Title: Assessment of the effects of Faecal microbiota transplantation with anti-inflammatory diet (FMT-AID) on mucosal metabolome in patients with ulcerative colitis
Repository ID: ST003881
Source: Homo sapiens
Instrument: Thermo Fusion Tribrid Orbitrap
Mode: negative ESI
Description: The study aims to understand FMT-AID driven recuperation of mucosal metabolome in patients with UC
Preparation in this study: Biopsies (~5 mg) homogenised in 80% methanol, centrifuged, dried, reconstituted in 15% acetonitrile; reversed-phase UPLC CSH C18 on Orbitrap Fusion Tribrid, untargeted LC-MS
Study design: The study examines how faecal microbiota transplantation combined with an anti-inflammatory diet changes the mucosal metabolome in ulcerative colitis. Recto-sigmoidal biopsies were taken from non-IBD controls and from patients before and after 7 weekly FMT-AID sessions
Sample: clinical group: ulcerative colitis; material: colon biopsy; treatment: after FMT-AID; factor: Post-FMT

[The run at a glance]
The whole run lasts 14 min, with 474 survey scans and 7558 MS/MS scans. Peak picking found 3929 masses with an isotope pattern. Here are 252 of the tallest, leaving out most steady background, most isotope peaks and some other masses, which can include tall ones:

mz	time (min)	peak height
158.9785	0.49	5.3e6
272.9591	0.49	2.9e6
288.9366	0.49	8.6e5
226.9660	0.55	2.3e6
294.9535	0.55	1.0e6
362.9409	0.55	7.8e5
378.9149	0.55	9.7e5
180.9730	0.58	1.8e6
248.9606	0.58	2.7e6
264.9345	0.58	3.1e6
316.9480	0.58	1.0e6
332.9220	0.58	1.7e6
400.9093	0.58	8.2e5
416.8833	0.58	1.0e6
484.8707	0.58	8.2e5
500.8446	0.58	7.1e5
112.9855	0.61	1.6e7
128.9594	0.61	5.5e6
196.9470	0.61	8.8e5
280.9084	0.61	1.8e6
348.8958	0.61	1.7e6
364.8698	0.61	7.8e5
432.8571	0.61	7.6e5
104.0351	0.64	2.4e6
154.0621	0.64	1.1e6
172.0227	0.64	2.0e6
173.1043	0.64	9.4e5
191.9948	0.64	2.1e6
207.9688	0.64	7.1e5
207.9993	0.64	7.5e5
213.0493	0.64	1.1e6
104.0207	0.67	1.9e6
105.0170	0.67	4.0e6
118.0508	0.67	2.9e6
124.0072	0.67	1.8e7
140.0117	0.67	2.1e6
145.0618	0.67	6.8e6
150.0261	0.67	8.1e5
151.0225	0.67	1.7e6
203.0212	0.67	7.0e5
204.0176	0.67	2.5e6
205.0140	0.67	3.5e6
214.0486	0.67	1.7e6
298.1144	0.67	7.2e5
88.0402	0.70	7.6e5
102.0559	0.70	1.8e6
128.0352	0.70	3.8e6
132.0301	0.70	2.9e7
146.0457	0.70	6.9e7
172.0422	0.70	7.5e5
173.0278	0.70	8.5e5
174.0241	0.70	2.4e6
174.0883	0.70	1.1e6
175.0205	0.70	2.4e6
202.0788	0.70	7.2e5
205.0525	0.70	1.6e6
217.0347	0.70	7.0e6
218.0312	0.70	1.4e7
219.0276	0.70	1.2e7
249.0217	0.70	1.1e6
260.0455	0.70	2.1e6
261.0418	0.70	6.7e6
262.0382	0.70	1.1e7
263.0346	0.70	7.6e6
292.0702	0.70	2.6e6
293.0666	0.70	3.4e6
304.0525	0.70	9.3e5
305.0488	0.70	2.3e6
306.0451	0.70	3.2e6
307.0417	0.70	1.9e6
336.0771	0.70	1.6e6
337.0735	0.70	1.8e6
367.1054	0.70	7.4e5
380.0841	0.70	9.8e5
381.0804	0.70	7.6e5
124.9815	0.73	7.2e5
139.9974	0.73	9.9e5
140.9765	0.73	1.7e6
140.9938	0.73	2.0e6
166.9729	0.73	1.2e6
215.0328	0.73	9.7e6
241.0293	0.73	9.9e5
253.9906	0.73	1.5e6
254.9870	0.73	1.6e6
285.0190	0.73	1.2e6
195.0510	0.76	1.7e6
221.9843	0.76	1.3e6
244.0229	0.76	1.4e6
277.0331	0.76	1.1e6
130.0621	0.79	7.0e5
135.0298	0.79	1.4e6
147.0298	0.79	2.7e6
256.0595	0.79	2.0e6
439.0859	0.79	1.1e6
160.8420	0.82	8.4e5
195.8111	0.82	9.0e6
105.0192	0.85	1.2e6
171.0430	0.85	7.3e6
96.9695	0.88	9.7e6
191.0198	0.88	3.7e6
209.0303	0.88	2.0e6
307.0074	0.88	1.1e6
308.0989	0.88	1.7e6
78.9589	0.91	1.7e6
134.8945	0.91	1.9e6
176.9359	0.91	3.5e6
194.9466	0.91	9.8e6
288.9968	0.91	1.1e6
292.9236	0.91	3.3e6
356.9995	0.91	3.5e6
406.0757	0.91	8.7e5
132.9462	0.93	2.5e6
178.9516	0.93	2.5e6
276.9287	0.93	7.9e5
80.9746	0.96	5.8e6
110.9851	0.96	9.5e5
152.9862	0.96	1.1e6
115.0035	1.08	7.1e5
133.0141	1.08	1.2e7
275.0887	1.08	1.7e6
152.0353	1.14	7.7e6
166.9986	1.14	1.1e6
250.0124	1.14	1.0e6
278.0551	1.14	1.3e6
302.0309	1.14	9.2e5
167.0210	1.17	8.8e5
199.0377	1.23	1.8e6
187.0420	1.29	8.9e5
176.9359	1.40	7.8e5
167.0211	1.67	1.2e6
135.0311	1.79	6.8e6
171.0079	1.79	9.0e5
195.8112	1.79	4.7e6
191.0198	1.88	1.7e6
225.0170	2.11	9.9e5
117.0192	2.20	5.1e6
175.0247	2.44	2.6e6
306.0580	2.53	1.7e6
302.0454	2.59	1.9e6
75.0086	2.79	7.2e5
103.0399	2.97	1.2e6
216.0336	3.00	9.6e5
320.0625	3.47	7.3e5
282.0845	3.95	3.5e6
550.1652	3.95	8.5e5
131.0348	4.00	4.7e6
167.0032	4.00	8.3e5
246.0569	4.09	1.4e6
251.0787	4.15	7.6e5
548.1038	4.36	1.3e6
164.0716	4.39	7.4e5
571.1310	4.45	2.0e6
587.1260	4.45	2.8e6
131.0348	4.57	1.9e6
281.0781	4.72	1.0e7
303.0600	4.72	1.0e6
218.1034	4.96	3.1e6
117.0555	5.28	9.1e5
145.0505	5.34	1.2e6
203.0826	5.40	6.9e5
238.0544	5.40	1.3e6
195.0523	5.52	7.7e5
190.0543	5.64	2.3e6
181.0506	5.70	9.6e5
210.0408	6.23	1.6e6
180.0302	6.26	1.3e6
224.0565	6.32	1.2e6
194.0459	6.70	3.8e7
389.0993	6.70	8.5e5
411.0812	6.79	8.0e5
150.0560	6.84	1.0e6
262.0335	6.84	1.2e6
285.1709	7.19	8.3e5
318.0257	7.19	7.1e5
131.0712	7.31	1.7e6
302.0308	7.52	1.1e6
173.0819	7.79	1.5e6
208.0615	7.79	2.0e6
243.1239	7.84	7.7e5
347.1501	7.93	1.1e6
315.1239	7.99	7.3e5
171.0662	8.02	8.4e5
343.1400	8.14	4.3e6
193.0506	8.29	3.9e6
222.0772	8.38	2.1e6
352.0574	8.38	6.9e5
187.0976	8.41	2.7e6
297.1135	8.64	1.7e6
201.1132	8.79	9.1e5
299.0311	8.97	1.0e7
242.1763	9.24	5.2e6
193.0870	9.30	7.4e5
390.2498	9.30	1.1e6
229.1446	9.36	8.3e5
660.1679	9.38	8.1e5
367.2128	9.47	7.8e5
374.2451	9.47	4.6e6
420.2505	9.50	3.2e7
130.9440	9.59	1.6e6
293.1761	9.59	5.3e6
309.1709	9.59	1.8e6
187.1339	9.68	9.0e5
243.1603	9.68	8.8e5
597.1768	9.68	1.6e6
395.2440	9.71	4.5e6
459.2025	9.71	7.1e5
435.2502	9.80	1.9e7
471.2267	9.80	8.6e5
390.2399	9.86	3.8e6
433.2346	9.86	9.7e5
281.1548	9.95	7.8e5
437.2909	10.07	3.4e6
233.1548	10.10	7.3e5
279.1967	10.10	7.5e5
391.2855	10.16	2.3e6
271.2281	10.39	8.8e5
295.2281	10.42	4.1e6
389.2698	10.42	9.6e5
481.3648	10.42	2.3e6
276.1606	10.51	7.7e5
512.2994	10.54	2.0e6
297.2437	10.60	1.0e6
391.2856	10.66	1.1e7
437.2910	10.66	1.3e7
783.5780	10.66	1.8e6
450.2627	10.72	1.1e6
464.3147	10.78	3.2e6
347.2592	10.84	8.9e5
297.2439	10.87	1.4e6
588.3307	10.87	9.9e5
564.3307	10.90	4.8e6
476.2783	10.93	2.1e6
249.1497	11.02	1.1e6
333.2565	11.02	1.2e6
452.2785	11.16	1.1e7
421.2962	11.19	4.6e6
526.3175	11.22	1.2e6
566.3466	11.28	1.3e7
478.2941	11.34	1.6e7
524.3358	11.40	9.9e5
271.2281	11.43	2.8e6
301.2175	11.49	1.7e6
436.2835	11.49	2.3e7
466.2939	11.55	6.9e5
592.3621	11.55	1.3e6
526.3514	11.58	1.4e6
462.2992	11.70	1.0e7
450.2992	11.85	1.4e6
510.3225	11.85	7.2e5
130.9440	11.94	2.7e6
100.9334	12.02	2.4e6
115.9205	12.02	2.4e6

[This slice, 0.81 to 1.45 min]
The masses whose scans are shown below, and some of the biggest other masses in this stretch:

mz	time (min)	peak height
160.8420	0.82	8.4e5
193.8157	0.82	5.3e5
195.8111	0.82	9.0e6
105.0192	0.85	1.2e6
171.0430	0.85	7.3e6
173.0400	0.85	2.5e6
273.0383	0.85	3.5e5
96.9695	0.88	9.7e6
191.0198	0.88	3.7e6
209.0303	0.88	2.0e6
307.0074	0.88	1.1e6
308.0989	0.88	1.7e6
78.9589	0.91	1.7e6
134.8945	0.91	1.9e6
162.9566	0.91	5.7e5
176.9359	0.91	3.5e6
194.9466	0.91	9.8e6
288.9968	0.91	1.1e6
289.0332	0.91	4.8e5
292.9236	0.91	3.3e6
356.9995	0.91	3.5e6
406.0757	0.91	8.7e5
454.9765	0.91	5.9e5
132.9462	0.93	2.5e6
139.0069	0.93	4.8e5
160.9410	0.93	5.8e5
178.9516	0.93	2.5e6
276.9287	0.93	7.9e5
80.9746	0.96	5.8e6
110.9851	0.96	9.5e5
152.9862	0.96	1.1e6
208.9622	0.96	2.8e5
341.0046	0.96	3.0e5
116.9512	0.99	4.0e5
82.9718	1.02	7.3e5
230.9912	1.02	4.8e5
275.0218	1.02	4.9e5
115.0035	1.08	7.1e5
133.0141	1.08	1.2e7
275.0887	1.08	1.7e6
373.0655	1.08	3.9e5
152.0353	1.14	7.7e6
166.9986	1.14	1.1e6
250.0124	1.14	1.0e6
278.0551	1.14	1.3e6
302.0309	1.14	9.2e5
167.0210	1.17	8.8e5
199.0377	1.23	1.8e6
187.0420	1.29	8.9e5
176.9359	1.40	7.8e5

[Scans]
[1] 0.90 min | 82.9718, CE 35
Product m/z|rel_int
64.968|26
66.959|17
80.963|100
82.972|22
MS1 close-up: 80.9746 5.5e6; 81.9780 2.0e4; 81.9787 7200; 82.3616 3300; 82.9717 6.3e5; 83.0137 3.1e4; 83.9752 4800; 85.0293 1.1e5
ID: Likely inorganic or metal-containing ion. Confidence 0.80.

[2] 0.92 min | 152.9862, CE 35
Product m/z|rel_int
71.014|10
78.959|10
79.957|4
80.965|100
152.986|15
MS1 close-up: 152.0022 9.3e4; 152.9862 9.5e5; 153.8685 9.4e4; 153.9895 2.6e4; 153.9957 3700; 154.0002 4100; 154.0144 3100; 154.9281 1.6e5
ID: Fragments: 80.965 HO3S-, 71.014 C3H3O2-. Tentatively 3-Sulfopropanoic acid, O=C(O)CCS(=O)(=O)O (C3H6O5S, [M-H]-). Confidence 0.58.
Chance of each structure for C3H6O5S [M-H]-:
  3-Sulfopropanoic acid, O=C(O)CCS(=O)(=O)O 0.58
  3-hydroxy-2-oxopropane-1-sulfonic acid, O=C(CO)CS(=O)(=O)O 0.05
  none of these 0.37

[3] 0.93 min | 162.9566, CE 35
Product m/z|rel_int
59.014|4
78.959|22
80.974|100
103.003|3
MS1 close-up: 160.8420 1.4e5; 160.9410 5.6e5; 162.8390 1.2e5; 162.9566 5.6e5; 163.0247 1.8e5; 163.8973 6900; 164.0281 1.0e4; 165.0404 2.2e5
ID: Likely inorganic or metal-containing ion. Confidence 0.80.

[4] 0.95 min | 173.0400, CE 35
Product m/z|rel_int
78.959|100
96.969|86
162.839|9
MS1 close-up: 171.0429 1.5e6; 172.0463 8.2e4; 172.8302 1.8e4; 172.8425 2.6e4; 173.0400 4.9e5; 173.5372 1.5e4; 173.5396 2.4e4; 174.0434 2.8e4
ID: Likely inorganic or metal-containing ion. A better scan would help confirm this. Confidence 0.78.

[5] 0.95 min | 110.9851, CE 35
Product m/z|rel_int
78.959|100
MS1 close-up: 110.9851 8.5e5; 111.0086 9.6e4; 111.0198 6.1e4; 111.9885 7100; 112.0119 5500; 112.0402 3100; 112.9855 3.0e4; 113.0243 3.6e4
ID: [M-H]- of CH5O4P, probably Methyl dihydrogen phosphate, COP(=O)(O)O. Confidence 0.81.
Chance of each structure for CH5O4P [M-H]-:
  Methyl dihydrogen phosphate, COP(=O)(O)O 0.81
  none of these 0.19

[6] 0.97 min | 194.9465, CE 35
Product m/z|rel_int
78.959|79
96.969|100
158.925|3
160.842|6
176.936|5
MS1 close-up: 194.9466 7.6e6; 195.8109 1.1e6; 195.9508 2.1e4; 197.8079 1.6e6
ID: Likely inorganic or metal-containing ion. Confidence 0.80.

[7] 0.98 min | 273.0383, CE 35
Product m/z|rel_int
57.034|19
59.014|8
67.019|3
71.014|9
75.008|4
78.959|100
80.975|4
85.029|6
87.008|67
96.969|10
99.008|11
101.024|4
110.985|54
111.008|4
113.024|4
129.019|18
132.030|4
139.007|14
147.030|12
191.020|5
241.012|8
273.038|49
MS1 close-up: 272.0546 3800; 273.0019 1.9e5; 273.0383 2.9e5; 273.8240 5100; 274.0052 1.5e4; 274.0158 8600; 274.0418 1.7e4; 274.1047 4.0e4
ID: Likely formula C7H15O9P ([M-H]-, ion C7H14O9P-). Confidence 0.97.
Chance of each structure for C7H15O9P [M-H]-:
  COP(=O)(O)OC1C(O)C(O)C(O)C(O)C1O 0.41
  COP(=O)(O)OCC1OC(O)C(O)C(O)C1O 0.12
  COP(=O)(O)OC1OC(CO)C(O)C(O)C1O 0.07
  COC1OC(COP(=O)(O)O)C(O)C(O)C1O 0.04
  none of these 0.36

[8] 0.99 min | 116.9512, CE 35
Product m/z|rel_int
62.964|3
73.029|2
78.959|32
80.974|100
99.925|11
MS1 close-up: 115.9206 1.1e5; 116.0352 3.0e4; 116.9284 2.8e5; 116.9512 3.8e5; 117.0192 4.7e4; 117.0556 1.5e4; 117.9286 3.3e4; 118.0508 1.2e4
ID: Likely inorganic or metal-containing ion. Confidence 0.80.

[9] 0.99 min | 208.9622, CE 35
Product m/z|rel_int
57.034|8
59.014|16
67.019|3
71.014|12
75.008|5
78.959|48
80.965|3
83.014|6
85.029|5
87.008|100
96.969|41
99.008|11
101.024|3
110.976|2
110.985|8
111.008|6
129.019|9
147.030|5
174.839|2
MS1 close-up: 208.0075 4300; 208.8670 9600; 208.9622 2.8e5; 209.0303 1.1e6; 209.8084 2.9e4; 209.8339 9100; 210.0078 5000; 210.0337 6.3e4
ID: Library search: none. Formula: undetermined. The spectrum may be mixed.

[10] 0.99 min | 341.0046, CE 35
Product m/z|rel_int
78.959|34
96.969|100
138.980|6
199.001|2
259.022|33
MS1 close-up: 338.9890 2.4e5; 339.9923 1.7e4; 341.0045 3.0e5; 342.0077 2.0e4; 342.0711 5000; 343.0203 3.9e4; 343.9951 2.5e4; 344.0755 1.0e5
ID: Ion formula C6H15O12P2-; adduct and structure open. Confidence 0.97.

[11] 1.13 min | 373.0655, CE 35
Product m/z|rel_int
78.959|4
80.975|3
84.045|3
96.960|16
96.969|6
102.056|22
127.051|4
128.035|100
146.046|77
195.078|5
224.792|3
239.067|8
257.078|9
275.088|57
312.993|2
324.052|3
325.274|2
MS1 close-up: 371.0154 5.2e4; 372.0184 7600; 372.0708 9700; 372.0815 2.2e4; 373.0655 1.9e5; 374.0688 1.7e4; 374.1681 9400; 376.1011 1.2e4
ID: Precursor ion composition C10H18N2O11P-; no structure assigned.

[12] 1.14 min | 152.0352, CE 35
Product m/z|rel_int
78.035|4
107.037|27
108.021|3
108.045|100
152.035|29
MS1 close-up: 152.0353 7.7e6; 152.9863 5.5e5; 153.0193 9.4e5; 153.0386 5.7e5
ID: Ion formula C7H6NO3-; adduct and structure open. Confidence 1.00. Class: Benzene and substituted derivatives.

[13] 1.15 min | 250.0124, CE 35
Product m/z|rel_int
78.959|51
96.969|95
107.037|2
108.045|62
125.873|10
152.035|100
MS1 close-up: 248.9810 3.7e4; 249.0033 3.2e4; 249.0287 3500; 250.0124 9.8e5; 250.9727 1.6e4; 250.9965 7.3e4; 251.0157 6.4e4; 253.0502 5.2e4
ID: Ion C7H9NO7P-; neutral C7H10NO7P, RDBE 4; structure open.

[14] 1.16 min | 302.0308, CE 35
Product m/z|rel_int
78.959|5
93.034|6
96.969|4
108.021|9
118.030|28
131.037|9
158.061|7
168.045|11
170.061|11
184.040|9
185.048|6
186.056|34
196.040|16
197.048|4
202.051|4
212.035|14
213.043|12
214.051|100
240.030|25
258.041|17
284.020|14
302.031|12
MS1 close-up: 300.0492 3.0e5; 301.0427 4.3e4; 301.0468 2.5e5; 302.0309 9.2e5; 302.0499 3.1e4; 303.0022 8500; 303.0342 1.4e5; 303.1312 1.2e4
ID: Likely formula C14H9NO7 ([M-H]-, ion C14H8NO7-). Confidence 0.99.

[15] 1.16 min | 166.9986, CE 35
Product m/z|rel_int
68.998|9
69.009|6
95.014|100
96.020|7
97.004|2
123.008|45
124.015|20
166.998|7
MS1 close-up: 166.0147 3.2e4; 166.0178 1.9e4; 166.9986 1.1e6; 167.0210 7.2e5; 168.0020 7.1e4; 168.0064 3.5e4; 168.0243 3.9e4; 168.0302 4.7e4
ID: Likely formula C7H4O5 ([M-H]-, ion C7H3O5-). Confidence 0.97.
Chance of each structure for C7H4O5 [M-H]-:
  O=C(O)C1=CC(=O)C(O)=CC1=O (in silico) 0.09
  2-oxo-3-(5-oxofuran-2-ylidene)propanoic acid, O=C1C=CC(=CC(=O)C(=O)O)O1 0.08
  6-formyl-4-oxopyran-2-carboxylic acid, O=Cc1cc(=O)cc(C(=O)O)o1 0.06
  3-(2,5-dioxofuran-3-yl)prop-2-enoic acid, O=C(O)C=CC1=CC(=O)OC1=O 0.06
  none of these 0.71

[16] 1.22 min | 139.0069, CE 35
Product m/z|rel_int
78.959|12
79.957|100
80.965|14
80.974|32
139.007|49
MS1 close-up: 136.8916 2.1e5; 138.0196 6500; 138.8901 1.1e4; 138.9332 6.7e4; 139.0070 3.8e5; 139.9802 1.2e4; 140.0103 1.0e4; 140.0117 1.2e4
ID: Likely formula C3H8O4S ([M-H]-, ion C3H7O4S-). Confidence 0.97. Class: Organic sulfonic acids and derivatives.
Chance of each structure for C3H8O4S [M-H]-:
  3-hydroxypropane-1-sulfonic acid, O=S(=O)(O)CCCO 0.37
  2-hydroxypropane-1-sulfonic acid, CC(O)CS(=O)(=O)O 0.12
  CC(O)CO[SH](=O)=O 0.06
  none of these 0.45

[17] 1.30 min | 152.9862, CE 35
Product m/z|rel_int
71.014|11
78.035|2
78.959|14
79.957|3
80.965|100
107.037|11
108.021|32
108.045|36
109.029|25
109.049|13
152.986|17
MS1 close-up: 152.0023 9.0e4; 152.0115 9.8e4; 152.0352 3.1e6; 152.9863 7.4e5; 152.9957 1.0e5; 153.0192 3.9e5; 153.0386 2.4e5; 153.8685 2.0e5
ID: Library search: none. Formula: undetermined. The spectrum may be mixed.

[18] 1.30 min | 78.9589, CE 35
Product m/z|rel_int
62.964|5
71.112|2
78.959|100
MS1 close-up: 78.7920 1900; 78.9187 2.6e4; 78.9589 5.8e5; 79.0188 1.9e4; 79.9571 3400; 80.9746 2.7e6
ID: This mass peaks at the same time as that of scan 5, which has this ion among its fragments, so it may be a piece broken off in the ion source. Without that clue: Ion formula O3P-; adduct and structure open. Possibly formed in the source.

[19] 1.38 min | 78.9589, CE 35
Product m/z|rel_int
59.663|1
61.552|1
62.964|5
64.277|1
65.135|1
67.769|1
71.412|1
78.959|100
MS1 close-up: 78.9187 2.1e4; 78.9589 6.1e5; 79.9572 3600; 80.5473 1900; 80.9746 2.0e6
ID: This mass peaks at the same time as that of scan 5, whose fragments include this mass, so it may be a piece broken off in the ion source. From this scan alone: Ion formula O3P-; adduct and structure open. Possibly formed in the source.

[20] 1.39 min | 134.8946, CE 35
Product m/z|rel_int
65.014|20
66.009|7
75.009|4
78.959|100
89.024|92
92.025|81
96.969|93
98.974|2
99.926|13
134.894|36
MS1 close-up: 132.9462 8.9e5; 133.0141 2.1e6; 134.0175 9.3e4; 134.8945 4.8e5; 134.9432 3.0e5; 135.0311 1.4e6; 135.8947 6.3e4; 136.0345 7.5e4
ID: Likely inorganic or metal-containing ion. A better scan would help confirm this. Confidence 0.78. The spectrum may be mixed.

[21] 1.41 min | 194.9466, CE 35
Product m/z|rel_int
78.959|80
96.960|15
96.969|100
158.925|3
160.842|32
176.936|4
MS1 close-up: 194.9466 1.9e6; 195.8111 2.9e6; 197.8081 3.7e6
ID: Likely inorganic or metal-containing ion. Confidence 0.80.

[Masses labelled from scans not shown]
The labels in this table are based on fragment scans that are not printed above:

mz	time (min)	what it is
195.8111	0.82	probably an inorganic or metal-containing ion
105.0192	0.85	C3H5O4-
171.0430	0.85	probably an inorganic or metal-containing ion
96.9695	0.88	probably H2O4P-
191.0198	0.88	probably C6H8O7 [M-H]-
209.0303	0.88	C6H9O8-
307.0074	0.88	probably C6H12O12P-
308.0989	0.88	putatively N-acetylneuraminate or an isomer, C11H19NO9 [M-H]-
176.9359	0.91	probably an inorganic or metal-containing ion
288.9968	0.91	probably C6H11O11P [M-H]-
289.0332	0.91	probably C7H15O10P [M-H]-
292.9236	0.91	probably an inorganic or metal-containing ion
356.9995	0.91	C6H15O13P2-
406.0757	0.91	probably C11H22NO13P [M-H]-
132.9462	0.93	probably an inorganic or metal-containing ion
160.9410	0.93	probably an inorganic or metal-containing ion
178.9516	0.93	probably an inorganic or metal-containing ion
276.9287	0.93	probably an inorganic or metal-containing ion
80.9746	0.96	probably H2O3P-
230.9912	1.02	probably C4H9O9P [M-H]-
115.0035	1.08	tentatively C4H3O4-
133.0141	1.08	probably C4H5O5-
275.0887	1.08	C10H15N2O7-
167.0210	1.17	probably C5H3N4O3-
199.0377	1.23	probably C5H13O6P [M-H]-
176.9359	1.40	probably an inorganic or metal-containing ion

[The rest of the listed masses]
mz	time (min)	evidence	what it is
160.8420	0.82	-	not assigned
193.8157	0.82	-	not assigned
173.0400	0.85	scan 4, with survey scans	probably an isotope peak of 171.0430
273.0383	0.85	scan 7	probably C7H15O9P [M-H]-
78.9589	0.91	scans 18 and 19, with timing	O3P-, probably an in-source fragment of the molecule that gives 110.9851 (likely Methyl dihydrogen phosphate)
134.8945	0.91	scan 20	probably an inorganic or metal-containing ion
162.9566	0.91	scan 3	probably an inorganic or metal-containing ion
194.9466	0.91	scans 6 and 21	probably an inorganic or metal-containing ion
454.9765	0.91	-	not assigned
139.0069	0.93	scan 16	probably C3H8O4S [M-H]-
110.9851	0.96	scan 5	likely Methyl dihydrogen phosphate, CH5O4P [M-H]-
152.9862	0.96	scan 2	tentatively 3-Sulfopropanoic acid, C3H6O5S [M-H]-
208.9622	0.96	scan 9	not assigned
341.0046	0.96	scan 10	C6H15O12P2-
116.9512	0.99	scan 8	probably an inorganic or metal-containing ion
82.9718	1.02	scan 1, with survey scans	probably an isotope peak of 80.9746
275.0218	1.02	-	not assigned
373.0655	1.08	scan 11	C10H18N2O11P-
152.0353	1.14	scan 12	C7H6NO3-
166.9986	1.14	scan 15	probably C7H4O5 [M-H]-
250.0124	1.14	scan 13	C7H9NO7P-
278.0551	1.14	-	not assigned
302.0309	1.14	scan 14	probably C14H9NO7 [M-H]-
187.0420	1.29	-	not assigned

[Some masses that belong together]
- At 0.96 min, 2 masses probably come from one molecule, likely Methyl dihydrogen phosphate (CH5O4P): 110.9851 [M-H]- and 78.9589 fragment.